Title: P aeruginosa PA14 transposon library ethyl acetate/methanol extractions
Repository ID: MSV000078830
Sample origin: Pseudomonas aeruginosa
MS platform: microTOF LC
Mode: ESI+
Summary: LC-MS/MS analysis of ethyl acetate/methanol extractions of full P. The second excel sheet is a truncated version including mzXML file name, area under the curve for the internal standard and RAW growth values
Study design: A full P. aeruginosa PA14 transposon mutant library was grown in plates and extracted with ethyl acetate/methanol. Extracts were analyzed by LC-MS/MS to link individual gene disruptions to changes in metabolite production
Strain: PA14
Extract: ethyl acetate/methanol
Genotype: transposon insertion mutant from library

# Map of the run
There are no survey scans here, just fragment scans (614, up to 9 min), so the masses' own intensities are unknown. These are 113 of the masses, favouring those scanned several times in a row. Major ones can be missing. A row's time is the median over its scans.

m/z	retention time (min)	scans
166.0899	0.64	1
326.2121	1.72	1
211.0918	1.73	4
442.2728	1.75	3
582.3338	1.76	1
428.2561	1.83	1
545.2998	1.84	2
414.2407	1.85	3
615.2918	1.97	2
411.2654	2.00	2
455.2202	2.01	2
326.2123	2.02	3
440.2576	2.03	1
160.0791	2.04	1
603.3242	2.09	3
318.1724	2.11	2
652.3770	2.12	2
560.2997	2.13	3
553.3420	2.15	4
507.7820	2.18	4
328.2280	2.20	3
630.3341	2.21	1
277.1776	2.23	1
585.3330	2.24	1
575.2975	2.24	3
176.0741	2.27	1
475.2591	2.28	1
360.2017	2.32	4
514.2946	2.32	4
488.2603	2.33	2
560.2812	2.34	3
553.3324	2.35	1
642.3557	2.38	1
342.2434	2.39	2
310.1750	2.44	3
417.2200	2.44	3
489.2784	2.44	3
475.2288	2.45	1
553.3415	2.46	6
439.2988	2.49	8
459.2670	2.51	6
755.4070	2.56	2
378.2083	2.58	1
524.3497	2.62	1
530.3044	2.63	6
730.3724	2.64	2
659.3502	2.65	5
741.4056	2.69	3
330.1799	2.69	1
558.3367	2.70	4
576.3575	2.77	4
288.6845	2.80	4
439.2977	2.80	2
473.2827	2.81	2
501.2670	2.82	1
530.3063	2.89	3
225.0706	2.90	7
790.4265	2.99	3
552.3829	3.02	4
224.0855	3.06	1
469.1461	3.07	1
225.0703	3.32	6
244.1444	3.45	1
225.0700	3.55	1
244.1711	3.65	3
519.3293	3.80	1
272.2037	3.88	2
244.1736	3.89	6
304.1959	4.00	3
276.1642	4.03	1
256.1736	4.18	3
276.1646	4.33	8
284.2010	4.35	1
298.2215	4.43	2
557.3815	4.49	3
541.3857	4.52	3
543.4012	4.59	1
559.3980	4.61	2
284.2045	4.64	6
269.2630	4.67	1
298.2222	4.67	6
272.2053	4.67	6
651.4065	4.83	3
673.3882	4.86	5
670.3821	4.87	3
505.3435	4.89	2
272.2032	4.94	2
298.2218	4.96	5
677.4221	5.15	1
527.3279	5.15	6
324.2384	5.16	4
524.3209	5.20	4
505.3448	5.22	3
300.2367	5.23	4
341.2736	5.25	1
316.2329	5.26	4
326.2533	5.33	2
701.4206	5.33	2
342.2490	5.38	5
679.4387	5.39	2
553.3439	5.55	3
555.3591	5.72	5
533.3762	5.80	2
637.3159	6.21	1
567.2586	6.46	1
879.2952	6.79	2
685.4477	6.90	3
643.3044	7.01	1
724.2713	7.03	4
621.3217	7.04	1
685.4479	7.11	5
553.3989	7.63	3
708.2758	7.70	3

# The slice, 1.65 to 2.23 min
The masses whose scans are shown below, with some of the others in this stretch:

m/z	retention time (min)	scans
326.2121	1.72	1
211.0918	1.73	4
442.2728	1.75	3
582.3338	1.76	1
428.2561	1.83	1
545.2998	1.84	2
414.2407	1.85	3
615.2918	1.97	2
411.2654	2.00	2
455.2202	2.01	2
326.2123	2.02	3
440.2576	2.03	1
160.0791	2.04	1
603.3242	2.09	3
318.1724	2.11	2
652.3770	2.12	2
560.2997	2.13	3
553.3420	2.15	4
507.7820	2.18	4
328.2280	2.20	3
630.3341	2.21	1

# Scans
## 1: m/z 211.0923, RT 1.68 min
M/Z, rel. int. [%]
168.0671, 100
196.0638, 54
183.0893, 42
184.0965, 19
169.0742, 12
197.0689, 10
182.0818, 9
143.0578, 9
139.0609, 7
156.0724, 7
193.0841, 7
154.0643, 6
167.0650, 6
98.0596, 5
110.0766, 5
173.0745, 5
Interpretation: Ion formula probably C10H15N2OS+. This ion alone may not settle the call. Some main peaks are unassigned, so the spectrum may be mixed.

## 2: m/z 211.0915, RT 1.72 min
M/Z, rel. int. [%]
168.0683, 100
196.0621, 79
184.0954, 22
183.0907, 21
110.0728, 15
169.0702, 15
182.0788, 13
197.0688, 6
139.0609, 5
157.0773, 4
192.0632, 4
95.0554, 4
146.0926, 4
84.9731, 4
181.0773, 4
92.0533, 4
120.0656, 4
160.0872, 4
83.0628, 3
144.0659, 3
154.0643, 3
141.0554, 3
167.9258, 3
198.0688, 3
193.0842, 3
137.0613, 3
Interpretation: Ion formula probably C10H15N2OS+. This ion alone may not settle the call. Some main peaks are unassigned, so the spectrum may be mixed.

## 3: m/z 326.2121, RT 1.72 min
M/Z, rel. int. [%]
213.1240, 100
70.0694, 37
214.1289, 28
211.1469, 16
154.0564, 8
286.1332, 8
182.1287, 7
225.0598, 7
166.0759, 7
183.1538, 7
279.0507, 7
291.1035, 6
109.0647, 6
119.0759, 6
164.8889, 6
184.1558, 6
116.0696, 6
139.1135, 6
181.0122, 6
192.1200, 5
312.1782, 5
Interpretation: C16H28N3O4+; most likely C16H27N3O4 as [M+H]+. No structure assigned. This scan alone may not settle the call.
Annotated peaks:
213.1240 C10H17N2O3+
182.1287 C9H16N3O+
139.1135 C9H15O+
116.0696 C5H10NO2+
109.0647 C7H9O+
Possible structures for C16H27N3O4 [M+H]+ (probability):
Ile-Pro-Pro, CCC(C)C(N)C(=O)N1CCCC1C(=O)N1CCCC1C(=O)O (22%)
Leu-Pro-Pro, CC(C)CC(N)C(=O)N1CCCC1C(=O)N1CCCC1C(=O)O (21%)
Pro-Ile-Pro, CCC(C)C(NC(=O)C1CCCN1)C(=O)N1CCCC1C(=O)O (3%)
other (54%)

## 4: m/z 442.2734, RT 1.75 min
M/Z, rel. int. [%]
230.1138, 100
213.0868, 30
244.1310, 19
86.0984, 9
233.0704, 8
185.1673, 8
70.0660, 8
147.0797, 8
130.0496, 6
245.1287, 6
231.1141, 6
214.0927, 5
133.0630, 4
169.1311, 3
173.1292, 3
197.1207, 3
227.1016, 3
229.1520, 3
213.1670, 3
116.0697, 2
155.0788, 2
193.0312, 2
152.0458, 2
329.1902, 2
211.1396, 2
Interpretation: C20H36N5O6+; most likely C20H35N5O6 as [M+H]+. No structure assigned.
Annotated peaks:
244.1310 C10H18N3O4+
233.0704 C15H9N2O+
230.1138 C9H16N3O4+
213.0868 C9H13N2O4+
147.0797 C10H11O+
130.0496 C5H8NO3+
70.0660 C4H8N+
Possible structures for C20H35N5O6 [M+H]+ (probability):
CCC(C)C(N)C(=O)NC(C(=O)N1CCCC1C(=O)NC(CC(N)=O)C(=O)O)C(C)C (in silico) (6%)
CC(C)CC(N)C(=O)NC(C(=O)N1CCCC1C(=O)NC(CC(N)=O)C(=O)O)C(C)C (in silico) (4%)
other (90%)

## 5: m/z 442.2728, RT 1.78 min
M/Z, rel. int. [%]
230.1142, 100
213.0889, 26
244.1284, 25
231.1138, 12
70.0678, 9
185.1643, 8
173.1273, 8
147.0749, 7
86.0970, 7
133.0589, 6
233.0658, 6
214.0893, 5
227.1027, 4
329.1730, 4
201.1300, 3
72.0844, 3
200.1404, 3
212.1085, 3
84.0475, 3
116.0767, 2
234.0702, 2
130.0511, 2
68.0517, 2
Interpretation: C20H36N5O6+; most likely C20H35N5O6 as [M+H]+. No structure assigned.
Annotated peaks:
244.1284 C10H18N3O4+
233.0658 C10H9N4O3+
231.1138 C13H15N2O2+
230.1142 C9H16N3O4+
227.1027 C10H15N2O4+
185.1643 C10H21N2O+
173.1273 C8H17N2O2+
86.0970 C5H12N+
Possible structures for C20H35N5O6 [M+H]+ (probability):
CCC(C)C(N)C(=O)NC(C(=O)N1CCCC1C(=O)NC(CC(N)=O)C(=O)O)C(C)C (in silico) (6%)
CC(C)CC(N)C(=O)NC(C(=O)N1CCCC1C(=O)NC(CC(N)=O)C(=O)O)C(C)C (in silico) (4%)
other (90%)

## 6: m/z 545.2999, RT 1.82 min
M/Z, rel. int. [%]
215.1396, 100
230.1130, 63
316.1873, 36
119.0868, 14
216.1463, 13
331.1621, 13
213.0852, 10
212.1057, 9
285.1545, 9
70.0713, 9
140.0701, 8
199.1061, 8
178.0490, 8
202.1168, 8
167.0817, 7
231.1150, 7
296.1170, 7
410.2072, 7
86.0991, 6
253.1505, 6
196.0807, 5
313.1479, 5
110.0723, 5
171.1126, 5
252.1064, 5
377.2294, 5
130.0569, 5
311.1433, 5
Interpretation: C23H41N6O9+; most likely C23H40N6O9 as [M+H]+. No structure assigned. This scan alone may not settle the call.
Annotated peaks:
331.1621 C13H23N4O6+
253.1505 C8H21N4O5+
230.1130 C9H16N3O4+
216.1463 C8H18N5O2+
215.1396 C10H19N2O3+
212.1057 C14H14NO+
178.0490 C9H8NO3+
171.1126 C8H15N2O2+
167.0817 C8H11N2O2+
140.0701 C7H10NO2+
119.0868 C9H11+
110.0723 C5H8N3+
Possible structures for C23H40N6O9 [M+H]+ (probability):
CC(C)C(NC(=O)C1CCCN1C(=O)C(NC(=O)C(CCC(N)=O)NC(=O)C(N)C(C)O)C(C)O)C(=O)O (in silico) (18%)
other (82%)

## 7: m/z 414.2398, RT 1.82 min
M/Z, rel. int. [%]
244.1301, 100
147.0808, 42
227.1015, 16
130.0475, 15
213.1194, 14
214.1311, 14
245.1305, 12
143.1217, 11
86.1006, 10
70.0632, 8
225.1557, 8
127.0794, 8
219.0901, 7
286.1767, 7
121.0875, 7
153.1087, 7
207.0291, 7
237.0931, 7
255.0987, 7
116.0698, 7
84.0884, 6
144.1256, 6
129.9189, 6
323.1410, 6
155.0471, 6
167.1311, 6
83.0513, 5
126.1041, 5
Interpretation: Ion formula probably C18H32N5O6+. This scan alone may not settle the call.
Annotated peaks:
286.1767 C13H24N3O4+
244.1301 C10H18N3O4+
227.1015 C10H15N2O4+
225.1557 C7H21N4O4+
214.1311 C8H16N5O2+
213.1194 C5H17N4O5+
147.0808 C10H11O+
121.0875 C5H13O3+
116.0698 C5H10NO2+

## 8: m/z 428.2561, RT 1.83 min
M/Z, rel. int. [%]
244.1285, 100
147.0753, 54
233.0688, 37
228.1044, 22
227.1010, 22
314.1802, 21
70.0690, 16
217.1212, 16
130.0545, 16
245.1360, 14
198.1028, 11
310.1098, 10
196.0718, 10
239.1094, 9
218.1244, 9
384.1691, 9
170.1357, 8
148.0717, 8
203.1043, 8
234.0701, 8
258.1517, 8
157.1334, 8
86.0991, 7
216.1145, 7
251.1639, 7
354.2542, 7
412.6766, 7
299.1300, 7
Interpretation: C19H34N5O6+; most likely C19H33N5O6 as [M+H]+. No structure assigned. This scan alone may not settle the call.
Annotated peaks:
314.1802 C13H24N5O4+
258.1517 C16H20NO2+
251.1639 C15H23O3+
245.1360 C12H21O5+
244.1285 C10H18N3O4+
239.1094 C16H15O2+
228.1044 C14H14NO2+
218.1244 C7H16N5O3+
217.1212 C14H17O2+
198.1028 C12H12N3+
196.0718 C8H10N3O3+
157.1334 C8H17N2O+
148.0717 C4H10N3O3+
147.0753 C5H11N2O3+
Possible structures for C19H33N5O6 [M+H]+ (probability):
CCC(C)C(NC(=O)C(C)N)C(=O)N1CCCC1C(=O)NC(CCC(N)=O)C(=O)O (in silico) (9%)
CC(C)CC(NC(=O)C(C)N)C(=O)N1CCCC1C(=O)NC(CCC(N)=O)C(=O)O (in silico) (6%)
other (85%)

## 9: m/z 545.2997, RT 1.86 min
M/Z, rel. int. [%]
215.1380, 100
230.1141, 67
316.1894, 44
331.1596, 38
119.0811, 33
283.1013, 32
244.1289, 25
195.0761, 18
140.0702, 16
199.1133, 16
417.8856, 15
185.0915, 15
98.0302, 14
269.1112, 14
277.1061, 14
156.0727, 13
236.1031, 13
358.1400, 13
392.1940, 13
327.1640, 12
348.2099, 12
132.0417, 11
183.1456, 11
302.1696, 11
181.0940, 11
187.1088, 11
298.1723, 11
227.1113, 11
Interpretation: Ion formula probably C23H41N6O9+. This scan alone may not settle the call.
Annotated peaks:
298.1723 C9H24N5O6+
244.1289 C10H18N3O4+
236.1031 C11H14N3O3+
230.1141 C9H16N3O4+
215.1380 C10H19N2O3+
195.0761 C9H11N2O3+
187.1088 C8H15N2O3+
185.0915 C8H13N2O3+
181.0940 C4H13N4O4+
140.0702 C7H10NO2+
119.0811 C4H11N2O2+
Possible structures for C23H40N6O9 [M+H]+ (probability):
CC(C)C(NC(=O)C1CCCN1C(=O)C(NC(=O)C(CCC(N)=O)NC(=O)C(N)C(C)O)C(C)O)C(=O)O (in silico) (10%)
other (90%)

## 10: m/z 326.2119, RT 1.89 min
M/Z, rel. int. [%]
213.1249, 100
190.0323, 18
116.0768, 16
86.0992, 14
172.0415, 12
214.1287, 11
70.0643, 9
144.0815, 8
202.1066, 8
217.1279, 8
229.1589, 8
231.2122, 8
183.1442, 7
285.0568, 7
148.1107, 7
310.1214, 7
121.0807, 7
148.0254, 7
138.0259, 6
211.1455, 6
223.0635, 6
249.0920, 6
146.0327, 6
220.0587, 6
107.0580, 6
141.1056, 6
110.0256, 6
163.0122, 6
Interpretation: C16H28N3O4+; most likely C16H27N3O4 as [M+H]+. No structure assigned. This scan alone may not settle the call.
Annotated peaks:
211.1455 C11H19N2O2+
202.1066 C9H16NO4+
148.1107 C10H14N+
144.0815 C10H10N+
70.0643 C4H8N+
Possible structures for C16H27N3O4 [M+H]+ (probability):
Ile-Pro-Pro, CCC(C)C(N)C(=O)N1CCCC1C(=O)N1CCCC1C(=O)O (24%)
Leu-Pro-Pro, CC(C)CC(N)C(=O)N1CCCC1C(=O)N1CCCC1C(=O)O (23%)
other (53%)

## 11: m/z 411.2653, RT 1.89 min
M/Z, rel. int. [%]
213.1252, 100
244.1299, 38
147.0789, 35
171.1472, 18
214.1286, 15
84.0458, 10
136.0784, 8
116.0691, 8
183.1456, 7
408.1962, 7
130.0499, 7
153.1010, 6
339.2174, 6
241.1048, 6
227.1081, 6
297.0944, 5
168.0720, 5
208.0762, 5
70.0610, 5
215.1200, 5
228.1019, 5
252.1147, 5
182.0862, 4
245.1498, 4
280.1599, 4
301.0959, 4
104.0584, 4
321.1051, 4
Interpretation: Tentatively CC(C)C(N)C(=O)NC(C(=O)N1CCCC1C(=O)N1CCCC1C(=O)O)C(C)C or a related isomer (C20H34N4O5, [M+H]+). Likely class: Polypeptides.
Annotated peaks:
245.1498 C11H21N2O4+
244.1299 C10H18N3O4+
241.1048 C12H17O5+
215.1200 C13H15N2O+
208.0762 C14H10NO+
171.1472 C9H19N2O+
153.1010 C8H13N2O+
130.0499 C5H8NO3+
84.0458 C4H6NO+

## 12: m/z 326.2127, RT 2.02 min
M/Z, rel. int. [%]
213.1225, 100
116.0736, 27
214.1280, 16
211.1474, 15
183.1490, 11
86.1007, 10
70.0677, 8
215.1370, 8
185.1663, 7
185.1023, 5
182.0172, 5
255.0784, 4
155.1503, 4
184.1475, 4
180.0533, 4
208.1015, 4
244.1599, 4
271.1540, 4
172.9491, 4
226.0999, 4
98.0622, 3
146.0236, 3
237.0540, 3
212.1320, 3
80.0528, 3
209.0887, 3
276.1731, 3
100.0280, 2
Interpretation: Ion formula probably C21H28NO2+. This scan alone may not settle the call. Some main peaks are unassigned, so the spectrum may be mixed.

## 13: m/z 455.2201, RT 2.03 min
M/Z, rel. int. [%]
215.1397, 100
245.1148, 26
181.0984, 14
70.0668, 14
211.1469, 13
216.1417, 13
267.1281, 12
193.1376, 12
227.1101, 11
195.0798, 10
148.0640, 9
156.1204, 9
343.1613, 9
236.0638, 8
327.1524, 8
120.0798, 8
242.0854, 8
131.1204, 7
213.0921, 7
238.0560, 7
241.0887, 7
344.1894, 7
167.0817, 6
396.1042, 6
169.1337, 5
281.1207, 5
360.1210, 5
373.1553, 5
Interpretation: C20H31N4O8+; most likely C20H30N4O8 as [M+H]+. No structure assigned. This scan alone may not settle the call.
Annotated peaks:
360.1210 C17H18N3O6+
281.1207 C11H21O8+
267.1281 C8H19N4O6+
242.0854 C7H16NO8+
238.0560 C7H12NO8+
227.1101 C8H19O7+
215.1397 C10H19N2O3+
213.0921 C14H13O2+
211.1469 C16H19+
195.0798 C14H11O+
181.0984 C9H13N2O2+
169.1337 C9H17N2O+
167.0817 C8H11N2O2+
120.0798 C8H10N+
70.0668 C4H8N+
Possible structures for C20H30N4O8 [M+H]+ (probability):
CC(C)C(NC(=O)C1CCCN1C(=O)C(CCC(=O)O)NC(=O)C1CCC(=O)N1)C(=O)O (in silico) (13%)
other (87%)

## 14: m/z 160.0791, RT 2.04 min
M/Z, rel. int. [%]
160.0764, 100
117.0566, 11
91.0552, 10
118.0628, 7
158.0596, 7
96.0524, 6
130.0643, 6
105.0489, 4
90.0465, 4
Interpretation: C10H10NO+; most likely C10H9NO as [M+H]+. No structure assigned.
Annotated peaks:
160.0764 C10H10NO+ precursor
130.0643 C9H8N+
91.0552 C7H7+

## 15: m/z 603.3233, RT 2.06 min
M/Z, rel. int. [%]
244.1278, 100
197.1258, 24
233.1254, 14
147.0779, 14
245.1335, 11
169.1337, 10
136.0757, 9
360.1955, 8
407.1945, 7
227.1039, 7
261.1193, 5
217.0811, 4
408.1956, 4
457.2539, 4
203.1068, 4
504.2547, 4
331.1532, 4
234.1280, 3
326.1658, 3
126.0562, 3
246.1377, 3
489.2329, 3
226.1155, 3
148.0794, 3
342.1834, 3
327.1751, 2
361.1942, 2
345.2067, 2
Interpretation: Likely CC(C)C(N)C(=O)N1CCCC1C(=O)NC(Cc1ccc(O)cc1)C(=O)N1CCCC1C(=O)NC(CCC(N)=O)C(=O)O or a close isomer (C29H42N6O8, [M+H]+). Likely class: Polypeptides.
Annotated peaks:
261.1193 C9H17N4O5+
233.1254 C8H17N4O4+
197.1258 C5H17N4O4+
169.1337 C9H17N2O+
147.0779 C5H11N2O3+
136.0757 C8H10NO+

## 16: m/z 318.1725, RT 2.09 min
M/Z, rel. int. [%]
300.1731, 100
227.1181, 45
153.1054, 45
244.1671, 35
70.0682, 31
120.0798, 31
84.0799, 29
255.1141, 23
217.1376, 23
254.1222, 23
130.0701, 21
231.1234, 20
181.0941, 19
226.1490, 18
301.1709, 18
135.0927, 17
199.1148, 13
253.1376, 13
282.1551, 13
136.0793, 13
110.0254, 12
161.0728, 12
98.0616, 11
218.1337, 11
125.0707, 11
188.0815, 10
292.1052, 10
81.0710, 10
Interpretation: Ion formula probably C18H24NO4+. This scan alone may not settle the call. Some main peaks are unassigned, so the spectrum may be mixed.

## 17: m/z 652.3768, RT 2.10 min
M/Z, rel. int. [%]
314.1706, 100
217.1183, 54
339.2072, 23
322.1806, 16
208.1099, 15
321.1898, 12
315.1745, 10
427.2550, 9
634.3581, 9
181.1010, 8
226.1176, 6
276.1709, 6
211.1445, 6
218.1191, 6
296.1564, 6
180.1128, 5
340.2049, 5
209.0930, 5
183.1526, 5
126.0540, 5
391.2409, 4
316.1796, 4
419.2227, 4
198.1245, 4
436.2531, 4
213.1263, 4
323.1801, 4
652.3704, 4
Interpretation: C30H50N7O9+; most likely C30H49N7O9 as [M+H]+. No structure assigned. Likely class: Polypeptides.
Annotated peaks:
652.3704 C30H50N7O9+ precursor
634.3581 C30H48N7O8+
296.1564 C9H22N5O6+
276.1709 C15H22N3O2+
226.1176 C10H16N3O3+
211.1445 C11H19N2O2+
209.0930 C10H13N2O3+
181.1010 C14H13+
180.1128 C9H14N3O+
Possible structures for C30H49N7O9 [M+H]+ (probability):
CC(C)CC(NC(=O)C1CCCN1C(=O)C(N)CCC(N)=O)C(=O)N1CCCC1C(=O)N1CCCC1C(=O)NC(C(=O)O)C(C)O (in silico) (13%)
other (87%)

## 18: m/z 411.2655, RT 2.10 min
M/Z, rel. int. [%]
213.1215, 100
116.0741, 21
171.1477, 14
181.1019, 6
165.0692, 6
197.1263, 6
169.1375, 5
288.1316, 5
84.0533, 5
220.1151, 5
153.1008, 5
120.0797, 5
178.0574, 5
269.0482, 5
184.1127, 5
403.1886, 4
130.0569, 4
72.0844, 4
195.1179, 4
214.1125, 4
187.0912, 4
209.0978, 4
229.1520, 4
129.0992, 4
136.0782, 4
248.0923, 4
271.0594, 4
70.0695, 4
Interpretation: Tentatively CC(C)C(N)C(=O)NC(C(=O)N1CCCC1C(=O)N1CCCC1C(=O)O)C(C)C or a related isomer (C20H34N4O5, [M+H]+). This scan alone may not settle the call.
Annotated peaks:
195.1179 C15H15+
184.1127 C13H14N+
181.1019 C14H13+
171.1477 C9H19N2O+
165.0692 C13H9+
153.1008 C8H13N2O+
120.0797 C8H10N+

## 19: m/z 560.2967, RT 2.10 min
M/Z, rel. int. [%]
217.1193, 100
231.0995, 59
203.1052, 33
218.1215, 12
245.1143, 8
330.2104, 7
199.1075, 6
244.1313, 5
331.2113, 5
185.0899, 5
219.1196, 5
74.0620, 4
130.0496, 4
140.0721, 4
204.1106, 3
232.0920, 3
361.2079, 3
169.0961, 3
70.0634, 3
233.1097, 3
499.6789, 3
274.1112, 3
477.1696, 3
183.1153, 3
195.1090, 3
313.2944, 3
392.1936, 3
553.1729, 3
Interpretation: C24H42N5O10+; most likely C24H41N5O10 as [M+H]+. No structure assigned. Likely class: Polypeptides.
Annotated peaks:
330.2104 C14H28N5O4+
217.1193 C9H17N2O4+
199.1075 C9H15N2O3+
130.0496 C5H8NO3+
Possible structures for C24H41N5O10 [M+H]+ (probability):
CCC(C)C(NC(=O)C(CCC(=O)O)NC(=O)C(N)C(C)O)C(=O)N1CCCC1C(=O)NC(C(=O)O)C(C)O (in silico) (10%)
CC(C)CC(NC(=O)C(CCC(=O)O)NC(=O)C(N)C(C)O)C(=O)N1CCCC1C(=O)NC(C(=O)O)C(C)O (in silico) (5%)
other (85%)

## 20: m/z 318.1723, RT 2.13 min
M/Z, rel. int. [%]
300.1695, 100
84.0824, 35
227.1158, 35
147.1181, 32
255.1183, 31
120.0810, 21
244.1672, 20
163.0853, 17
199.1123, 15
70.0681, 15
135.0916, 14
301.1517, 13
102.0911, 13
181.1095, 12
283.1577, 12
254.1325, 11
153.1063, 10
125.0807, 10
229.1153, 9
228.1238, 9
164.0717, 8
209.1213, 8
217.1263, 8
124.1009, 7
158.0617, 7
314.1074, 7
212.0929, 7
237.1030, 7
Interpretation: Ion formula probably C18H24NO4+. This scan alone may not settle the call.
Annotated peaks:
228.1238 C11H18NO4+
212.0929 C10H14NO4+
199.1123 C14H15O+
164.0717 C9H10NO2+
158.0617 C10H8NO+
147.1181 C11H15+
120.0810 C8H10N+
102.0911 C5H12NO+
84.0824 C5H10N+

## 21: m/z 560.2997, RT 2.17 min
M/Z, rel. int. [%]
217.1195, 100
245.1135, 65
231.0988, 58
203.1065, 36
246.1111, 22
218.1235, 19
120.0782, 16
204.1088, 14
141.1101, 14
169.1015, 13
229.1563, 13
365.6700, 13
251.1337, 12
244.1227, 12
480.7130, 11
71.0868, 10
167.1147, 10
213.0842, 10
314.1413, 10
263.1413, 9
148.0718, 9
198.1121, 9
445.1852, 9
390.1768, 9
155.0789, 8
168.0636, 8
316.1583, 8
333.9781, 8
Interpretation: C24H42N5O10+; most likely C24H41N5O10 as [M+H]+. No structure assigned. Likely class: Polypeptides. This scan alone may not settle the call.
Annotated peaks:
390.1768 C17H28NO9+
314.1413 C11H24NO9+
251.1337 C8H19N4O5+
245.1135 C10H17N2O5+
244.1227 C5H18N5O6+
217.1195 C9H17N2O4+
213.0842 C4H13N4O6+
203.1065 C13H15O2+
198.1121 C10H16NO3+
169.1015 C13H13+
167.1147 C4H15N4O3+
148.0718 C4H10N3O3+
71.0868 C5H11+
Possible structures for C24H41N5O10 [M+H]+ (probability):
CCC(C)C(NC(=O)C(CCC(=O)O)NC(=O)C(N)C(C)O)C(=O)N1CCCC1C(=O)NC(C(=O)O)C(C)O (in silico) (11%)
CC(C)CC(NC(=O)C(CCC(=O)O)NC(=O)C(N)C(C)O)C(=O)N1CCCC1C(=O)NC(C(=O)O)C(C)O (in silico) (7%)
other (82%)

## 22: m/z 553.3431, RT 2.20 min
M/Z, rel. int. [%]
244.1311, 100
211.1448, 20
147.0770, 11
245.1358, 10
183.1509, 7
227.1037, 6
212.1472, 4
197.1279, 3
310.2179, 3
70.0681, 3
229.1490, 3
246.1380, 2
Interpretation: Tentatively CC(C)CC(N)C(=O)N1CCCC1C(=O)NC(C(=O)N1CCCC1C(=O)NC(CCC(N)=O)C(=O)O)C(C)C or a related isomer (C26H44N6O7, [M+H]+).
Annotated peaks:
211.1448 C11H19N2O2+
183.1509 C10H19N2O+
147.0770 C5H11N2O3+

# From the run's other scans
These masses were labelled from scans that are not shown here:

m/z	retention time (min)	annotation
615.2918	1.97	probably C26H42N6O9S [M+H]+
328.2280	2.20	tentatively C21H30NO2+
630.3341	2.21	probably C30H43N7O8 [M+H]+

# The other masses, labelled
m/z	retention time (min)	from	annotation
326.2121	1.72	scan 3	probably C16H27N3O4 [M+H]+
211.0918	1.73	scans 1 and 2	tentatively C10H15N2OS+ (the spectrum may be mixed)
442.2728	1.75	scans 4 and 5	probably C20H35N5O6 [M+H]+
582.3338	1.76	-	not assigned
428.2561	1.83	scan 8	probably C19H33N5O6 [M+H]+
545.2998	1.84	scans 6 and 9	probably C23H40N6O9 [M+H]+
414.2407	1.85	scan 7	tentatively C18H32N5O6+
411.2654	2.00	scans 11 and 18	tentatively CC(C)C(N)C(=O)NC(C(=O)N1CCCC1C(=O)N1CCCC1C(=O)O)C(C)C or an isomer, C20H34N4O5 [M+H]+
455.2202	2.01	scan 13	probably C20H30N4O8 [M+H]+
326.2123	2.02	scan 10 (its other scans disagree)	probably C16H27N3O4 [M+H]+
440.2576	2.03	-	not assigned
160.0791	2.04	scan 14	probably C10H9NO [M+H]+
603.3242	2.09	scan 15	likely CC(C)C(N)C(=O)N1CCCC1C(=O)NC(Cc1ccc(O)cc1)C(=O)N1CCCC1C(=O)NC(CCC(N)=O)C(=O)O or an isomer, C29H42N6O8 [M+H]+
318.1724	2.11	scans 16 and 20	tentatively C18H24NO4+ (the spectrum may be mixed)
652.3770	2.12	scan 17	probably C30H49N7O9 [M+H]+
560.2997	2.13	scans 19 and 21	probably C24H41N5O10 [M+H]+
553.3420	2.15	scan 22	tentatively CC(C)CC(N)C(=O)N1CCCC1C(=O)NC(C(=O)N1CCCC1C(=O)NC(CCC(N)=O)C(=O)O)C(C)C or an isomer, C26H44N6O7 [M+H]+
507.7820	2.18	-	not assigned